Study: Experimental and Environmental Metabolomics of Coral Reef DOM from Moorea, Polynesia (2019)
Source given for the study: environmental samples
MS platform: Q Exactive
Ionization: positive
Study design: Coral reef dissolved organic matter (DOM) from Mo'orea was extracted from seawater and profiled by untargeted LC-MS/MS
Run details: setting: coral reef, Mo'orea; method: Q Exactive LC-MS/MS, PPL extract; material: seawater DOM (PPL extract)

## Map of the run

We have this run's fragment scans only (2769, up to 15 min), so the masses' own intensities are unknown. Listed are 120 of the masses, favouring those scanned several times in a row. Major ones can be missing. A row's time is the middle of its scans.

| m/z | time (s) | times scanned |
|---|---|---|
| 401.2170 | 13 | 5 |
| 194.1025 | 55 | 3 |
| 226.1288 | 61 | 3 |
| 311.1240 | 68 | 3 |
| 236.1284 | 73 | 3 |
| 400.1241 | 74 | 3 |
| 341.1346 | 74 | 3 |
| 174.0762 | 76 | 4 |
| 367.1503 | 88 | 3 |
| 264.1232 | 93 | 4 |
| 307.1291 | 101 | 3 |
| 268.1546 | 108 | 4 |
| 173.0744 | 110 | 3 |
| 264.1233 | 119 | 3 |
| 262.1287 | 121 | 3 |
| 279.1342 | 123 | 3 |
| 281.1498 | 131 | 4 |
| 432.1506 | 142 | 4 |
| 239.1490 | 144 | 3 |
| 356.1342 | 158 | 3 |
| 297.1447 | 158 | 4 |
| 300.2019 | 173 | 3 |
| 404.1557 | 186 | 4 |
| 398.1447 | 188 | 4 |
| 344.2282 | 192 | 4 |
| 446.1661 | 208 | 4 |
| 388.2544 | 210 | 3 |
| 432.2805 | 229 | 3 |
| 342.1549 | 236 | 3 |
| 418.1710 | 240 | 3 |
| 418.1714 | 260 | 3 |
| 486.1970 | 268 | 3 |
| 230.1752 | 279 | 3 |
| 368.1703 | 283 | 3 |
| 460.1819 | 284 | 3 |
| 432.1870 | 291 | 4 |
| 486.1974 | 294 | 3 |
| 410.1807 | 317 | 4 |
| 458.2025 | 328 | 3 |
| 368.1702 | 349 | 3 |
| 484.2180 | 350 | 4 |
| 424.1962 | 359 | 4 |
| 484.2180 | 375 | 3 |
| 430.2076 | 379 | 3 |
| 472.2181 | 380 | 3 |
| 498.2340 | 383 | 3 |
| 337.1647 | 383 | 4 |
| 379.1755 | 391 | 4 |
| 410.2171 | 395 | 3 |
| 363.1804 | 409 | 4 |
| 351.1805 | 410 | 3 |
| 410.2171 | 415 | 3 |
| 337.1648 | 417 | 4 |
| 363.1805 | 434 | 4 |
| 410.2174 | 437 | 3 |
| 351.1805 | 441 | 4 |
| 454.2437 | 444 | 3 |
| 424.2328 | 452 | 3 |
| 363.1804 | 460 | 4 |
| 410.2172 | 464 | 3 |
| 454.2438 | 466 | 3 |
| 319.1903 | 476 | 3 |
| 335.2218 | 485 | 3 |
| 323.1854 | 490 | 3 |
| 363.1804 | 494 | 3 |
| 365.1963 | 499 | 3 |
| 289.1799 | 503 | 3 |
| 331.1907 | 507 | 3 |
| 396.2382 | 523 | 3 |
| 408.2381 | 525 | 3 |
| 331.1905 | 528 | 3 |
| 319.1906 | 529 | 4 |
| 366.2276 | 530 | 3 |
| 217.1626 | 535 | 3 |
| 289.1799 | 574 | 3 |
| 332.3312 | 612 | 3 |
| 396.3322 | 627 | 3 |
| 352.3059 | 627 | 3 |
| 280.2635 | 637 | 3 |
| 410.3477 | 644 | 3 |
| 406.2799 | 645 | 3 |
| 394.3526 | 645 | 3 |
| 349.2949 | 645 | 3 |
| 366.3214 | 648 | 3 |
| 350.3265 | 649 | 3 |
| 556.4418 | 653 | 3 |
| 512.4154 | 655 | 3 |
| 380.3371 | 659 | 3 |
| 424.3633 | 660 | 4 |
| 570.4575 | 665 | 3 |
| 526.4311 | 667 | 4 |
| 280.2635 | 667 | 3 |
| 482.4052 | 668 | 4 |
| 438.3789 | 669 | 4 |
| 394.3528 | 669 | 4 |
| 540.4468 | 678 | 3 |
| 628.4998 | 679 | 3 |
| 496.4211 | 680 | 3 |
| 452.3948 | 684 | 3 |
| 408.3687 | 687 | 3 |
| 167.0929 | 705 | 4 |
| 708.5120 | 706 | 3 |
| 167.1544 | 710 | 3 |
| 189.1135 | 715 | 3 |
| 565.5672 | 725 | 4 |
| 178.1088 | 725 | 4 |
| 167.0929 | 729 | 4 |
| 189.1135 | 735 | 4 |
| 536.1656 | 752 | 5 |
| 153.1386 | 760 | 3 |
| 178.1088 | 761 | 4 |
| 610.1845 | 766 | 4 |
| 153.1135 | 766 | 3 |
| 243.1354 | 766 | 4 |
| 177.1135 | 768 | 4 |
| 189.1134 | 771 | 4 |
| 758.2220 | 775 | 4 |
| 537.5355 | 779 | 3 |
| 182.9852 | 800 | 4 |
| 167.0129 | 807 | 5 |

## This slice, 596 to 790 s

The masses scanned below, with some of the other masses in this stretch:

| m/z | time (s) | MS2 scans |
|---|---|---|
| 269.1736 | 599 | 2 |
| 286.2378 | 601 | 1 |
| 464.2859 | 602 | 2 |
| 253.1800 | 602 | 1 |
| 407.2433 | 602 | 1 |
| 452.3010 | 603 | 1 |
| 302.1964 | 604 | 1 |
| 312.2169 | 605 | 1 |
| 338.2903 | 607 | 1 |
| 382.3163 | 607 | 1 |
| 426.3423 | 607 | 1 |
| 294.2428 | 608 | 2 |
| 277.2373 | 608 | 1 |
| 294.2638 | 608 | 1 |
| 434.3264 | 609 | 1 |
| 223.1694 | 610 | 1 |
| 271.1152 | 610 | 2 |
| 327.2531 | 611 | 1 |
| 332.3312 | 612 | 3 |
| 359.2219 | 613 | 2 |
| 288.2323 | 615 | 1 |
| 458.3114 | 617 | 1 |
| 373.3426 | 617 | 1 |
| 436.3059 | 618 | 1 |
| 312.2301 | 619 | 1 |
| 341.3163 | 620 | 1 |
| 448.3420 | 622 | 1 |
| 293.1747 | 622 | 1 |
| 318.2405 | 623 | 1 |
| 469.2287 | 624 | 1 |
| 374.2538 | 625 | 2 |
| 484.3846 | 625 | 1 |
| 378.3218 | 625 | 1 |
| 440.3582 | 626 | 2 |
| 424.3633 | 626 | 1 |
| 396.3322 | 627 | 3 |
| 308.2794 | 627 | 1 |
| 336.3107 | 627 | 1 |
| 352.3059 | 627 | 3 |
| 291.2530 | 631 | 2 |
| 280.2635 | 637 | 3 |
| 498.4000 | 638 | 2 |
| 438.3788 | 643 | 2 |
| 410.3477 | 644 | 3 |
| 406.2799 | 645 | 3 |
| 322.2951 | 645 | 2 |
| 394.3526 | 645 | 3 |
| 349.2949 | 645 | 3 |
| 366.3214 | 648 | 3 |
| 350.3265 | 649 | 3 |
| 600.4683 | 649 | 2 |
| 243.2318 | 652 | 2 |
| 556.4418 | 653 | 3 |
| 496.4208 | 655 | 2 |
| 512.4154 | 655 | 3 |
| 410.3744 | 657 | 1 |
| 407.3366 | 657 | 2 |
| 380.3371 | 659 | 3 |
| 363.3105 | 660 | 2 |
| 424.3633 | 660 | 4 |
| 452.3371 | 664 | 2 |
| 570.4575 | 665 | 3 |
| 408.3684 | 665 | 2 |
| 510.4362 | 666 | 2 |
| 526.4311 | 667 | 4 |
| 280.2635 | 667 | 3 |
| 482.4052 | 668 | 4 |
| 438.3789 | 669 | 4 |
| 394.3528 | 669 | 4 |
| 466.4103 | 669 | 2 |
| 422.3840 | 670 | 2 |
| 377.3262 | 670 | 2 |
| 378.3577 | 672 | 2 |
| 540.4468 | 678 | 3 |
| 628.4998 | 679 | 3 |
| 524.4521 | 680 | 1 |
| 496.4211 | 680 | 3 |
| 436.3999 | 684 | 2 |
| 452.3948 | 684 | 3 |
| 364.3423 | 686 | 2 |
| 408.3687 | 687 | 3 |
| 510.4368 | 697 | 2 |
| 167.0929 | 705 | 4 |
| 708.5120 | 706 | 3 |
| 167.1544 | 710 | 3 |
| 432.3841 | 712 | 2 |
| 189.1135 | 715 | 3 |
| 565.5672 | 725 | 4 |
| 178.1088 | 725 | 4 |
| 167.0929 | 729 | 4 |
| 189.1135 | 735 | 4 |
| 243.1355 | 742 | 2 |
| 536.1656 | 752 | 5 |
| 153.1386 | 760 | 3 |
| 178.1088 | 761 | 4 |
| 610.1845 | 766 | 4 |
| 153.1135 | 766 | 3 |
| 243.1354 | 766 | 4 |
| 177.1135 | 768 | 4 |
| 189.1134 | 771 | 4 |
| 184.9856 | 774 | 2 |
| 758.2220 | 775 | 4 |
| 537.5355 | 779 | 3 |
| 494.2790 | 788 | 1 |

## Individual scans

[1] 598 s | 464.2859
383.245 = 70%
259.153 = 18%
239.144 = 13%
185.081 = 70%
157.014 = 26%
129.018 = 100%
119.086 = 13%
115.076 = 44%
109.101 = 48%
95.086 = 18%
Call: Assigned ions: 185.081 C9H13O4+, 129.018 C5H5O4+. C22H42NO9+; most likely C22H38O9 as [M+NH4]+. No structure assigned.

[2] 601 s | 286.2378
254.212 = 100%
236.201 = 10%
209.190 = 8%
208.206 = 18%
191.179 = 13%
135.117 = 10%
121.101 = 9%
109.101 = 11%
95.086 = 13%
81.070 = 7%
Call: C16H32NO3+; most likely C16H31NO3 as [M+H]+. No structure assigned.

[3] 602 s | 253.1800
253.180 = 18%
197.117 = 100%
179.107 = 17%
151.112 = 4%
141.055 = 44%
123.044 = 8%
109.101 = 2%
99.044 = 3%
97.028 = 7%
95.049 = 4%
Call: C15H25O3+; most likely C15H24O3 as [M+H]+. No structure assigned.
Candidates for C15H24O3 [M+H]+, with the chance of each:
  5,7-ditert-butyl-8-oxabicyclo[3.2.1]octane-3,6-dione, CC(C)(C)C1C(=O)C2(C(C)(C)C)CC(=O)CC1O2 0.09
  CC(C)(C)CC(=O)C=CC=CC(=O)OC(C)(C)C (in silico) 0.04
  other 0.87

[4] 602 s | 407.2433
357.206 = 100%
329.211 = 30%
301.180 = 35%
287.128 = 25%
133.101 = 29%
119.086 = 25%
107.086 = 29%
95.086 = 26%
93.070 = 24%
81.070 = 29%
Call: C23H35O6+; most likely C23H34O6 as [M+H]+. No structure assigned.

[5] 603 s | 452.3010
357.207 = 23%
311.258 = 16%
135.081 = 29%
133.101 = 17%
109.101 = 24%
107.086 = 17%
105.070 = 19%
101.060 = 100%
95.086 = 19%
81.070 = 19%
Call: The ion is C25H42NO6+.

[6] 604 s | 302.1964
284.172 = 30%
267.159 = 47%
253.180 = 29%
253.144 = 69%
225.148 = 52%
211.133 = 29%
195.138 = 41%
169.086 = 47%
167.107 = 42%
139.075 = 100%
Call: C15H28NO5+; most likely C15H24O5 as [M+NH4]+. No structure assigned.

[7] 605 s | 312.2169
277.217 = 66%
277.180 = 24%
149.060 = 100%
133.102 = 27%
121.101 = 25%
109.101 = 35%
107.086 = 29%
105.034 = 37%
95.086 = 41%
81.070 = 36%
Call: C17H30NO4+; most likely C17H26O4 as [M+NH4]+. No structure assigned.

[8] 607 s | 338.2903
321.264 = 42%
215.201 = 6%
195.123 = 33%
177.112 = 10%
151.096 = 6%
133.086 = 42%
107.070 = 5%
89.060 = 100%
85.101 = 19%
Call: Peaks explained: 321.264 C17H37O5+, 195.123 C8H19O5+. C17H40NO5+; most likely C17H36O5 as [M+NH4]+. No structure assigned. Likely class: Organooxygen compounds.
Candidates for C17H36O5 [M+NH4]+, with the chance of each:
  2-[2-[2-(2-nonoxyethoxy)ethoxy]ethoxy]ethanol, CCCCCCCCCOCCOCCOCCOCCO 0.34
  2-[2-[2-[2-(7-methyloctoxy)ethoxy]ethoxy]ethoxy]ethanol, CC(C)CCCCCCOCCOCCOCCOCCO 0.06
  other 0.60

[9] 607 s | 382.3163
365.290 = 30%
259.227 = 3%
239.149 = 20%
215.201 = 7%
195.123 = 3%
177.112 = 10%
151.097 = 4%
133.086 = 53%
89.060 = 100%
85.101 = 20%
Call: Fragment formulas: 365.290 C19H41O6+, 133.086 C6H13O3+, 89.060 C4H9O2+. C19H44NO6+; most likely C19H40O6 as [M+NH4]+. No structure assigned. Likely class: Organooxygen compounds.

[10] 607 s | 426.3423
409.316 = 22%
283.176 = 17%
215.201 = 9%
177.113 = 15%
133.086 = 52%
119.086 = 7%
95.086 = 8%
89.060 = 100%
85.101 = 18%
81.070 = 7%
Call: Assigned product ions: 133.086 C6H13O3+, 89.060 C4H9O2+. C21H48NO7+; most likely C21H44O7 as [M+NH4]+. No structure assigned. Likely class: Organooxygen compounds.
Candidates for C21H44O7 [M+NH4]+, with the chance of each:
  CCCCCCCCCOCCOCCOCCOCCOCCOCCO 0.49
  other 0.51

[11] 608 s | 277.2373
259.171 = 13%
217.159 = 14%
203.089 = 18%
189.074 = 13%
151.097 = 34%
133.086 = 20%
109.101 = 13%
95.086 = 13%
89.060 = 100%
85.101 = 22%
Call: Fragment formulas: 151.097 C6H15O4+, 109.101 C8H13+, 95.086 C7H11+, 85.101 C6H13+. C15H33O4+; most likely C15H32O4 as [M+H]+. No structure assigned.
Candidates for C15H32O4 [M+H]+, with the chance of each:
  2-[2-(2-nonoxyethoxy)ethoxy]ethanol, CCCCCCCCCOCCOCCOCCO 0.16
  other 0.84

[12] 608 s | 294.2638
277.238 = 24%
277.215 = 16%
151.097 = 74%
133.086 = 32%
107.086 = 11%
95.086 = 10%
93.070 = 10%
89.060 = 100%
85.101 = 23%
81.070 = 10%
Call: Appears at about the same time as scan 11, and the two masses fit one molecule, C15H32O4, as [M+H]+ there and [M+NH4]+ here. So this ion is probably C15H36NO4+.
Candidates for C15H32O4 [M+NH4]+, with the chance of each:
  2-[2-(2-nonoxyethoxy)ethoxy]ethanol, CCCCCCCCCOCCOCCOCCO 0.45
  2-[2-[2-(7-methyloctoxy)ethoxy]ethoxy]ethanol, CC(C)CCCCCCOCCOCCOCCO 0.04
  other 0.51

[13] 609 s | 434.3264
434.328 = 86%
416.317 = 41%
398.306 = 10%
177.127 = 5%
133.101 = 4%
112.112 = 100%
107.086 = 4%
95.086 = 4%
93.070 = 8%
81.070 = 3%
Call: Peaks explained: 416.317 C26H42NO3+, 398.306 C26H40NO2+, 177.127 C12H17O+, 112.112 C7H14N+, 93.070 C7H9+. The ion is C26H44NO4+. Likely class: Steroids and steroid derivatives.

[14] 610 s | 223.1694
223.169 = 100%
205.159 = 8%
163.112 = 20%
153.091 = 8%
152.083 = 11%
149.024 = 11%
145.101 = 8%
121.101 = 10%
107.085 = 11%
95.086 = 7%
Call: Peaks explained: 163.112 C11H15O+, 121.101 C9H13+, 107.085 C8H11+. C14H23O2+; most likely C14H22O2 as [M+H]+. No structure assigned.

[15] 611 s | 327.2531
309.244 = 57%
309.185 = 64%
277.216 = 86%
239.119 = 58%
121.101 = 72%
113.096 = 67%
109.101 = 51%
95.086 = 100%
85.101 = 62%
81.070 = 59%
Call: Fragments: 277.216 C18H29O2+, 95.086 C7H11+. C19H35O4+; most likely C19H34O4 as [M+H]+. No structure assigned. Likely class: Fatty Acyls.

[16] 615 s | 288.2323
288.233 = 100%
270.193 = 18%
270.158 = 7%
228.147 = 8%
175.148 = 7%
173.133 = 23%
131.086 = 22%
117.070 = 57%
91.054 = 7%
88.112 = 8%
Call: Peaks explained: 175.148 C13H19+, 173.133 C13H17+, 131.086 C10H11+, 117.070 C9H9+, 91.054 C7H7+, 88.112 C5H14N+. C19H30NO+; most likely C19H29NO as [M+H]+. No structure assigned.

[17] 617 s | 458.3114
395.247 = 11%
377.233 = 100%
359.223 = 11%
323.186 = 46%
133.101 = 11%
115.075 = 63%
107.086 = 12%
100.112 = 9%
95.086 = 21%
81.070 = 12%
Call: Ion formula probably C24H44NO7+.

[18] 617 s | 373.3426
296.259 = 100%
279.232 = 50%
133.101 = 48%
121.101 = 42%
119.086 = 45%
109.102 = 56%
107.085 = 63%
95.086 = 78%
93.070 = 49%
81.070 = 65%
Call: By mass alone: 109.102 C8H13+, 107.085 C8H11+, 95.086 C7H11+, 93.070 C7H9+, 81.070 C6H9+. Ranked ion formulas (unconfirmed): C21H45N2O3+, score 0.56. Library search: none.

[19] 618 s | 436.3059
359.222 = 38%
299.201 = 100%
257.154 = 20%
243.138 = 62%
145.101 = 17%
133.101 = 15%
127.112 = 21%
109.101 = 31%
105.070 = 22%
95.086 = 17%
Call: Fragments: 359.222 C22H31O4+, 109.101 C8H13+, 105.070 C8H9+. C25H42NO5+; most likely C25H38O5 as [M+NH4]+. No structure assigned.

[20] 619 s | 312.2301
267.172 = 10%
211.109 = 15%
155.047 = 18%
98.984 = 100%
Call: Assigned ions: 155.047 C4H12O4P+, 98.984 H4O4P+. C14H35NO4P+; most likely C14H31O4P as [M+NH4]+. No structure assigned. Likely class: Organic phosphoric acids and derivatives.
Candidates for C14H31O4P [M+NH4]+, with the chance of each:
  dibutyl hexyl phosphate, CCCCCCOP(=O)(OCCCC)OCCCC 0.11
  butyl ethyl octyl phosphate, CCCCCCCCOP(=O)(OCC)OCCCC 0.04
  other 0.85

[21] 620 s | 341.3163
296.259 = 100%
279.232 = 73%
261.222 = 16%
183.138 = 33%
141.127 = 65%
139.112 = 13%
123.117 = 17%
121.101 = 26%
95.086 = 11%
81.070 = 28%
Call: Losses from the precursor: C2H7N to 296.259. By mass alone: 141.127 C9H17O+, 139.112 C9H15O+, 123.117 C9H15+, 121.101 C9H13+, 81.070 C6H9+. Ranked ion formulas (unconfirmed): C20H41N2O2+, score 0.41. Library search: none.

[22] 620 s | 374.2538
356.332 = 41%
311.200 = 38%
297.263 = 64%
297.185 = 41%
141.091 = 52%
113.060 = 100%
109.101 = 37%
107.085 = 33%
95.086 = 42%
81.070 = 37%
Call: C19H36NO6+; most likely C19H32O6 as [M+NH4]+. No structure assigned. A better scan would help confirm this.

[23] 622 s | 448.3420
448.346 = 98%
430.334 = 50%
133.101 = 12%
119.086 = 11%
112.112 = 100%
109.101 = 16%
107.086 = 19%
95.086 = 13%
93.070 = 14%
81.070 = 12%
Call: By mass alone: 112.112 C7H14N+, 109.101 C8H13+, 107.086 C8H11+, 95.086 C7H11+, 93.070 C7H9+. No confident formula. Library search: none.

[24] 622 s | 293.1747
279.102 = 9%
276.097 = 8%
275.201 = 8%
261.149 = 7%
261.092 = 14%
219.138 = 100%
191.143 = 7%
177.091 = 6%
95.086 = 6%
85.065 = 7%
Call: Fragments: 261.149 C16H21O3+, 219.138 C14H19O2+, 191.143 C13H19O+, 85.065 C5H9O+. C17H25O4+; most likely C17H24O4 as [M+H]+. No structure assigned.

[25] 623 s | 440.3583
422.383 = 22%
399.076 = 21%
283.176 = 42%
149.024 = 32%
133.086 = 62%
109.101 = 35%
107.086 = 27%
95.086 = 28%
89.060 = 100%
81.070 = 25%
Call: Assigned product ions: 283.176 C12H27O7+, 133.086 C6H13O3+, 109.101 C8H13+, 89.060 C4H9O2+. Ion formula probably C22H50NO7+.
Candidates for C22H46O7 [M+NH4]+, with the chance of each:
  CCCCCCCCCCOCCOCCOCCOCCOCCOCCO 0.37
  other 0.63

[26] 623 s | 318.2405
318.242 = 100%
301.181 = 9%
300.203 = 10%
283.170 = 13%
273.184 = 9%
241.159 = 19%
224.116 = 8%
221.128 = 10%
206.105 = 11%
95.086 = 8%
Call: The ion is C18H33NNaO2+. Another ion of the same compound would help confirm this.

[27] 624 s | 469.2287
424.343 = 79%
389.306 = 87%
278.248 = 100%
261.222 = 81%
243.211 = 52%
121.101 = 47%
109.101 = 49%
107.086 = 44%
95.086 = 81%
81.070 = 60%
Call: By mass alone: 121.101 C9H13+, 109.101 C8H13+, 107.086 C8H11+, 95.086 C7H11+, 81.070 C6H9+. No confident formula. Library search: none.

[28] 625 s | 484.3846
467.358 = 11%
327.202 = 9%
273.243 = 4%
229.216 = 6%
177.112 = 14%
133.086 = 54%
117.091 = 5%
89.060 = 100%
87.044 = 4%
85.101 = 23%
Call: Losses from the precursor: NH3 to 467.358. Fragments: 467.358 C24H51O8+, 327.202 C14H31O8+, 177.112 C8H17O4+, 133.086 C6H13O3+, 89.060 C4H9O2+, 85.101 C6H13+. [M+NH4]+ of C24H50O8; a weak lead is CCCCCCCCCCOCCOCCOCCOCCOCCOCCOCCO or something close to it. Likely class: Organooxygen compounds.

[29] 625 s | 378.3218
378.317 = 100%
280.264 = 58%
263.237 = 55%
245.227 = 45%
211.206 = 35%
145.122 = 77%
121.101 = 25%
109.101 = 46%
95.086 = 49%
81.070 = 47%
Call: By mass alone: 145.122 C8H17O2+, 121.101 C9H13+, 109.101 C8H13+, 95.086 C7H11+, 81.070 C6H9+. Ranked ion formulas (unconfirmed): C20H44NO5+, score 0.66. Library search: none.

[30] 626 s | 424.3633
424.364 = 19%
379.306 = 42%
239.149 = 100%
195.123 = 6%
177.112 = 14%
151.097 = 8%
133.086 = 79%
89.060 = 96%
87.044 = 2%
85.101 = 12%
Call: Losses from the precursor: C2H7N to 379.306. [M+NH4]+ of C22H46O6; a weak lead is Laureth-5, CCCCCCCCCCCCOCCOCCOCCOCCOCCO or something close to it. Likely class: Organooxygen compounds.

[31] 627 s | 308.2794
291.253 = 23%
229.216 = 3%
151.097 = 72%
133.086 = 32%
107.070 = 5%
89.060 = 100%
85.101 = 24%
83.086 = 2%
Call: Losses from the precursor: NH3 to 291.253. [M+NH4]+ of C16H34O4; a weak lead is 2-[2-(2-decoxyethoxy)ethoxy]ethanol, CCCCCCCCCCOCCOCCOCCO or something close to it. Likely class: Organooxygen compounds.

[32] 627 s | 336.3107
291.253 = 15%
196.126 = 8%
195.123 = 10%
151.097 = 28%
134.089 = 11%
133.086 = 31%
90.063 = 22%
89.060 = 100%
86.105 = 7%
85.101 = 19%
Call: Losses from the precursor: C2H7N to 291.253. Fragments: 291.253 C16H35O4+, 151.097 C6H15O4+, 85.101 C6H13+. Likely Triethylene Glycol Monododecyl Ether, CCCCCCCCCCCCOCCOCCOCCO or a close isomer (C18H38O4, [M+NH4]+).
Candidates for C18H38O4 [M+NH4]+, with the chance of each:
  Triethylene Glycol Monododecyl Ether, CCCCCCCCCCCCOCCOCCOCCO 0.31
  other 0.69

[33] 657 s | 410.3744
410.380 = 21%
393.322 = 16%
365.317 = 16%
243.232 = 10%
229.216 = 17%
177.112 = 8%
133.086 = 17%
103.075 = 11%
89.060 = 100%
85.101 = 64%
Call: Losses from the precursor: C2H7N to 365.317. By mass alone: 133.086 C6H13O3+, 103.075 C5H11O2+, 89.060 C4H9O2+, 85.101 C6H13+. No confident formula. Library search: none.

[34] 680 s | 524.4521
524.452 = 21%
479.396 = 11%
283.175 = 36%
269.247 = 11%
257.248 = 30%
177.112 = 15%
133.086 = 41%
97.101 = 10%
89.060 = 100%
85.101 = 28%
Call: Fragments: 283.175 C12H27O7+, 269.247 C17H33O2+, 257.248 C16H33O2+, 85.101 C6H13+. C28H62NO7+; most likely C28H58O7 as [M+NH4]+. No structure assigned. Likely class: Organooxygen compounds.
Candidates for C28H58O7 [M+NH4]+, with the chance of each:
  CCCCCCCCCCCCCCCCOCCOCCOCCOCCOCCOCCO 0.48
  CCCCCCCCCCCCOCCOCCOCCOCCOCCOCCOCCCC 0.12
  CCCCCCCCCCCCCOCCOCCOCCOCCOCCOCCOC(C)C 0.07
  other 0.33

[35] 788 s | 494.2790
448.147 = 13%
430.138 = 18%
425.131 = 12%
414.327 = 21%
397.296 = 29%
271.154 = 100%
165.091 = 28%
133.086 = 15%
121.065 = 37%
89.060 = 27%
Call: C23H44NO8S+; most likely C23H40O8S as [M+NH4]+. No structure assigned.

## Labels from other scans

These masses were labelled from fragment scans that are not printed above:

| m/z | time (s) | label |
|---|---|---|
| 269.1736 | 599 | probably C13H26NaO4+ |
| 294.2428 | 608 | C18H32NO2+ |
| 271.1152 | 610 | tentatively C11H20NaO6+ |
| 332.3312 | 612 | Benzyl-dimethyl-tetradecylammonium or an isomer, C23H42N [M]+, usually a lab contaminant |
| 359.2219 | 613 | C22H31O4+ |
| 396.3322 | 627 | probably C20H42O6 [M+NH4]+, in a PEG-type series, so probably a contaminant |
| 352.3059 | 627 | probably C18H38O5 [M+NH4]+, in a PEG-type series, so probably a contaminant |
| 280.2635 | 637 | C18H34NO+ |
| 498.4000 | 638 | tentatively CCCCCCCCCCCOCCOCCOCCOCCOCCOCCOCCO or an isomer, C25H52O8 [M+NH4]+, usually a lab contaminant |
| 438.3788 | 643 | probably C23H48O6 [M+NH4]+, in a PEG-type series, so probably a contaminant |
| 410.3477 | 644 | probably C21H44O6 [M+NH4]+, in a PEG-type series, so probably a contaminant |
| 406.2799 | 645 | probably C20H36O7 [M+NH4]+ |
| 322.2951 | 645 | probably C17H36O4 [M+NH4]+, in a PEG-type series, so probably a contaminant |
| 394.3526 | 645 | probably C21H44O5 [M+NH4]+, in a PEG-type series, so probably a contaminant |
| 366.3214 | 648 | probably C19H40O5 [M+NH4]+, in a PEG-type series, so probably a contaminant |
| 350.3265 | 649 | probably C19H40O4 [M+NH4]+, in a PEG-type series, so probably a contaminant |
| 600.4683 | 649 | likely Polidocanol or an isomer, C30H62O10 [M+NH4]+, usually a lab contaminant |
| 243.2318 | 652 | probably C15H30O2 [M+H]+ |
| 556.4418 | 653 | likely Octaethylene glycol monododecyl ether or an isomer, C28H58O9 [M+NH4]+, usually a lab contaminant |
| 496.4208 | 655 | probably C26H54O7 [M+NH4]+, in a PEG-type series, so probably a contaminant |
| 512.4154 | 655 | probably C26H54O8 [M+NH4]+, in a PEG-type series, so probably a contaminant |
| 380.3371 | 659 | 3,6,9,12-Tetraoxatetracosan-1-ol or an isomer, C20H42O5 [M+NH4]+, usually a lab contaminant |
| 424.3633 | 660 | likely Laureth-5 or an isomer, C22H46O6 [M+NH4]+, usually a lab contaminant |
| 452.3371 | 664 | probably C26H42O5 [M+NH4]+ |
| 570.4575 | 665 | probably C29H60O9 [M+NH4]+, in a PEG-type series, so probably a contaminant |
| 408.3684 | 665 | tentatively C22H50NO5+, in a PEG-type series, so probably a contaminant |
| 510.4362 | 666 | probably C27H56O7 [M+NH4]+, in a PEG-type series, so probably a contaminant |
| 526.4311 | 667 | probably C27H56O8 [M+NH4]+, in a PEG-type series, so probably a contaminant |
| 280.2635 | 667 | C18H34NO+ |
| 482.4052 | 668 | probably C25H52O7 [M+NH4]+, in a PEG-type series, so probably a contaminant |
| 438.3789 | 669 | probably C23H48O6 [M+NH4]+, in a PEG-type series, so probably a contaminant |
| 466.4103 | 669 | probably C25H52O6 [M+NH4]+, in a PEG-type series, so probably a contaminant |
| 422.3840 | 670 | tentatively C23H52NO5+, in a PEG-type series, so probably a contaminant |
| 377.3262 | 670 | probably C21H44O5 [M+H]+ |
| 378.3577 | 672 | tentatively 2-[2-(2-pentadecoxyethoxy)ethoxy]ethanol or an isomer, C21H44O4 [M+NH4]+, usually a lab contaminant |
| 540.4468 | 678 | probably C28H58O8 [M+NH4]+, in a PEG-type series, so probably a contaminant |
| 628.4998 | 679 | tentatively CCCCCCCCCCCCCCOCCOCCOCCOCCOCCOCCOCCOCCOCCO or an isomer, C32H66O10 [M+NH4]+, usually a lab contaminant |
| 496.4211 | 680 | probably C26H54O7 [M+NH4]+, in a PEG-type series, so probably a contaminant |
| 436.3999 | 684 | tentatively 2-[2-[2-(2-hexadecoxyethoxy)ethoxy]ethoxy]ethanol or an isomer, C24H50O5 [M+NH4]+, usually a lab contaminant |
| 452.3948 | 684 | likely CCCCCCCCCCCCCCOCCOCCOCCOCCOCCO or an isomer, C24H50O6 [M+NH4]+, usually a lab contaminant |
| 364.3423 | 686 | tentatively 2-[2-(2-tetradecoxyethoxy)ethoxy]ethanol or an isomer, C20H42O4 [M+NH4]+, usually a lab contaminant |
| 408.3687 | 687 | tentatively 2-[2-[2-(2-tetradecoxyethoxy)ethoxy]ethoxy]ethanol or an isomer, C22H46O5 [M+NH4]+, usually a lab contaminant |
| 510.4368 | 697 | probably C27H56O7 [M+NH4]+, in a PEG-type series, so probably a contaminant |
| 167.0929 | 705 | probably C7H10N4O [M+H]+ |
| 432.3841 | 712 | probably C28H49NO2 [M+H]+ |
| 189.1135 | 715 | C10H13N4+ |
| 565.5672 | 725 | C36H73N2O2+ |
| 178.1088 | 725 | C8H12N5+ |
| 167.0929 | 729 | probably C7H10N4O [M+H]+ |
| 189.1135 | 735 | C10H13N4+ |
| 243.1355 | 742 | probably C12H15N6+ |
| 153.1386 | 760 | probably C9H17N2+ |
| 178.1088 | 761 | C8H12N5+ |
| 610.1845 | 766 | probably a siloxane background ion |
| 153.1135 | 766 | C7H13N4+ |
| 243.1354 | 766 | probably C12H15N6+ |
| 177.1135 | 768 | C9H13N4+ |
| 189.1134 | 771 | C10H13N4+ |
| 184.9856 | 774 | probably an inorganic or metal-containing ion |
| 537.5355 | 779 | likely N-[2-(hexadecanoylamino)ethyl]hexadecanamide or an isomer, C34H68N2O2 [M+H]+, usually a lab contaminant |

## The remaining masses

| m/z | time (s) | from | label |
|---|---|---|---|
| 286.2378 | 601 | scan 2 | probably C16H31NO3 [M+H]+ |
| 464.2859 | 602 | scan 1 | probably C22H38O9 [M+NH4]+ |
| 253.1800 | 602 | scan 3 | probably C15H24O3 [M+H]+ |
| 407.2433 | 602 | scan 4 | probably C23H34O6 [M+H]+ |
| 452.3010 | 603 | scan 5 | C25H42NO6+ |
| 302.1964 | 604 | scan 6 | probably C15H24O5 [M+NH4]+ |
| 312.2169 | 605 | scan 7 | probably C17H26O4 [M+NH4]+ |
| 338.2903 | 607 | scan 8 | probably C17H36O5 [M+NH4]+ |
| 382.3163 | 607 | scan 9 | probably C19H40O6 [M+NH4]+ |
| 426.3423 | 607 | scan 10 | probably C21H44O7 [M+NH4]+ |
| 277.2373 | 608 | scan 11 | probably C15H32O4 [M+H]+ |
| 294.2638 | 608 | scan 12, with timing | probably [M+NH4]+ of the molecule that gives 277.2373 (C15H32O4) |
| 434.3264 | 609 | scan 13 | C26H44NO4+ |
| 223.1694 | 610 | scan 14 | probably C14H22O2 [M+H]+ |
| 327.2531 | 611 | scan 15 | probably C19H34O4 [M+H]+ |
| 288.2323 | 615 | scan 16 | probably C19H29NO [M+H]+ |
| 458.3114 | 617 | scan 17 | tentatively C24H44NO7+ |
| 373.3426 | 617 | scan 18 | not assigned |
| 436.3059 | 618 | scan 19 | probably C25H38O5 [M+NH4]+ |
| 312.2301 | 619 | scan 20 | probably C14H31O4P [M+NH4]+ |
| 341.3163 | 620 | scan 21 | not assigned |
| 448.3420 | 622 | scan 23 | not assigned |
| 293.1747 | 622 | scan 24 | probably C17H24O4 [M+H]+ |
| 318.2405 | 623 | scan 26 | probably C18H33NNaO2+ |
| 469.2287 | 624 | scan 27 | not assigned |
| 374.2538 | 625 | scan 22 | probably C19H32O6 [M+NH4]+ |
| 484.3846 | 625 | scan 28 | tentatively CCCCCCCCCCOCCOCCOCCOCCOCCOCCOCCO or an isomer, C24H50O8 [M+NH4]+, usually a lab contaminant |
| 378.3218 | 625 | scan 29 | not assigned |
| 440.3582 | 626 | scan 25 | tentatively C22H50NO7+, in a PEG-type series, so probably a contaminant |
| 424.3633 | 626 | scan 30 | tentatively Laureth-5 or an isomer, C22H46O6 [M+NH4]+, usually a lab contaminant |
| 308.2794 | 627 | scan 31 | tentatively 2-[2-(2-decoxyethoxy)ethoxy]ethanol or an isomer, C16H34O4 [M+NH4]+, usually a lab contaminant |
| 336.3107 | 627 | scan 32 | likely Triethylene Glycol Monododecyl Ether or an isomer, C18H38O4 [M+NH4]+, usually a lab contaminant |
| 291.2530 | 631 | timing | probably [M+H]+ of the molecule that gives 308.2794 (tentatively 2-[2-(2-decoxyethoxy)ethoxy]ethanol or an isomer), usually a lab contaminant |
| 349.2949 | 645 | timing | probably [M+H]+ of the molecule that gives 366.3214 (C19H40O5), in a PEG-type series, so probably a contaminant |
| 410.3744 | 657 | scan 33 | not assigned |
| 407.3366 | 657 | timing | probably [M+H]+ of the molecule that gives 424.3633 (likely Laureth-5 or an isomer), usually a lab contaminant |
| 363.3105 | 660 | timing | probably [M+H]+ of the molecule that gives 380.3371 (3,6,9,12-Tetraoxatetracosan-1-ol or an isomer), usually a lab contaminant |
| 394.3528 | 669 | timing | probably [M+NH4]+ of the molecule that gives 377.3262 (C21H44O5) |
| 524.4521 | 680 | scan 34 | probably C28H58O7 [M+NH4]+ |
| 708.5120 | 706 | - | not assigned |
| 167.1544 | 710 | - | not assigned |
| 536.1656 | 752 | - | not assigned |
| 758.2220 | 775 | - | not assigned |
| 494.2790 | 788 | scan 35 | probably C23H40O8S [M+NH4]+ |

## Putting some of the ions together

- At 608 s, 2 masses probably come from one molecule, C15H32O4: 277.2373 [M+H]+ and 294.2638 [M+NH4]+.
- At 627 s, 2 masses probably come from one molecule, tentatively 2-[2-(2-decoxyethoxy)ethoxy]ethanol or an isomer (C16H34O4), usually a lab contaminant: 308.2794 [M+NH4]+ and 291.2530 [M+H]+.
- At 648 s, 2 masses probably come from one molecule, C19H40O5, in a PEG-type series, so probably a contaminant: 366.3214 [M+NH4]+ and 349.2949 [M+H]+.
- At 659 s, 2 masses probably come from one molecule, 3,6,9,12-Tetraoxatetracosan-1-ol or an isomer (C20H42O5), usually a lab contaminant: 380.3371 [M+NH4]+ and 363.3105 [M+H]+.
- At 660 s, 2 masses probably come from one molecule, likely Laureth-5 or an isomer (C22H46O6), usually a lab contaminant: 424.3633 [M+NH4]+ and 407.3366 [M+H]+.
- At 670 s, 2 masses probably come from one molecule, C21H44O5: 377.3262 [M+H]+ and 394.3528 [M+NH4]+.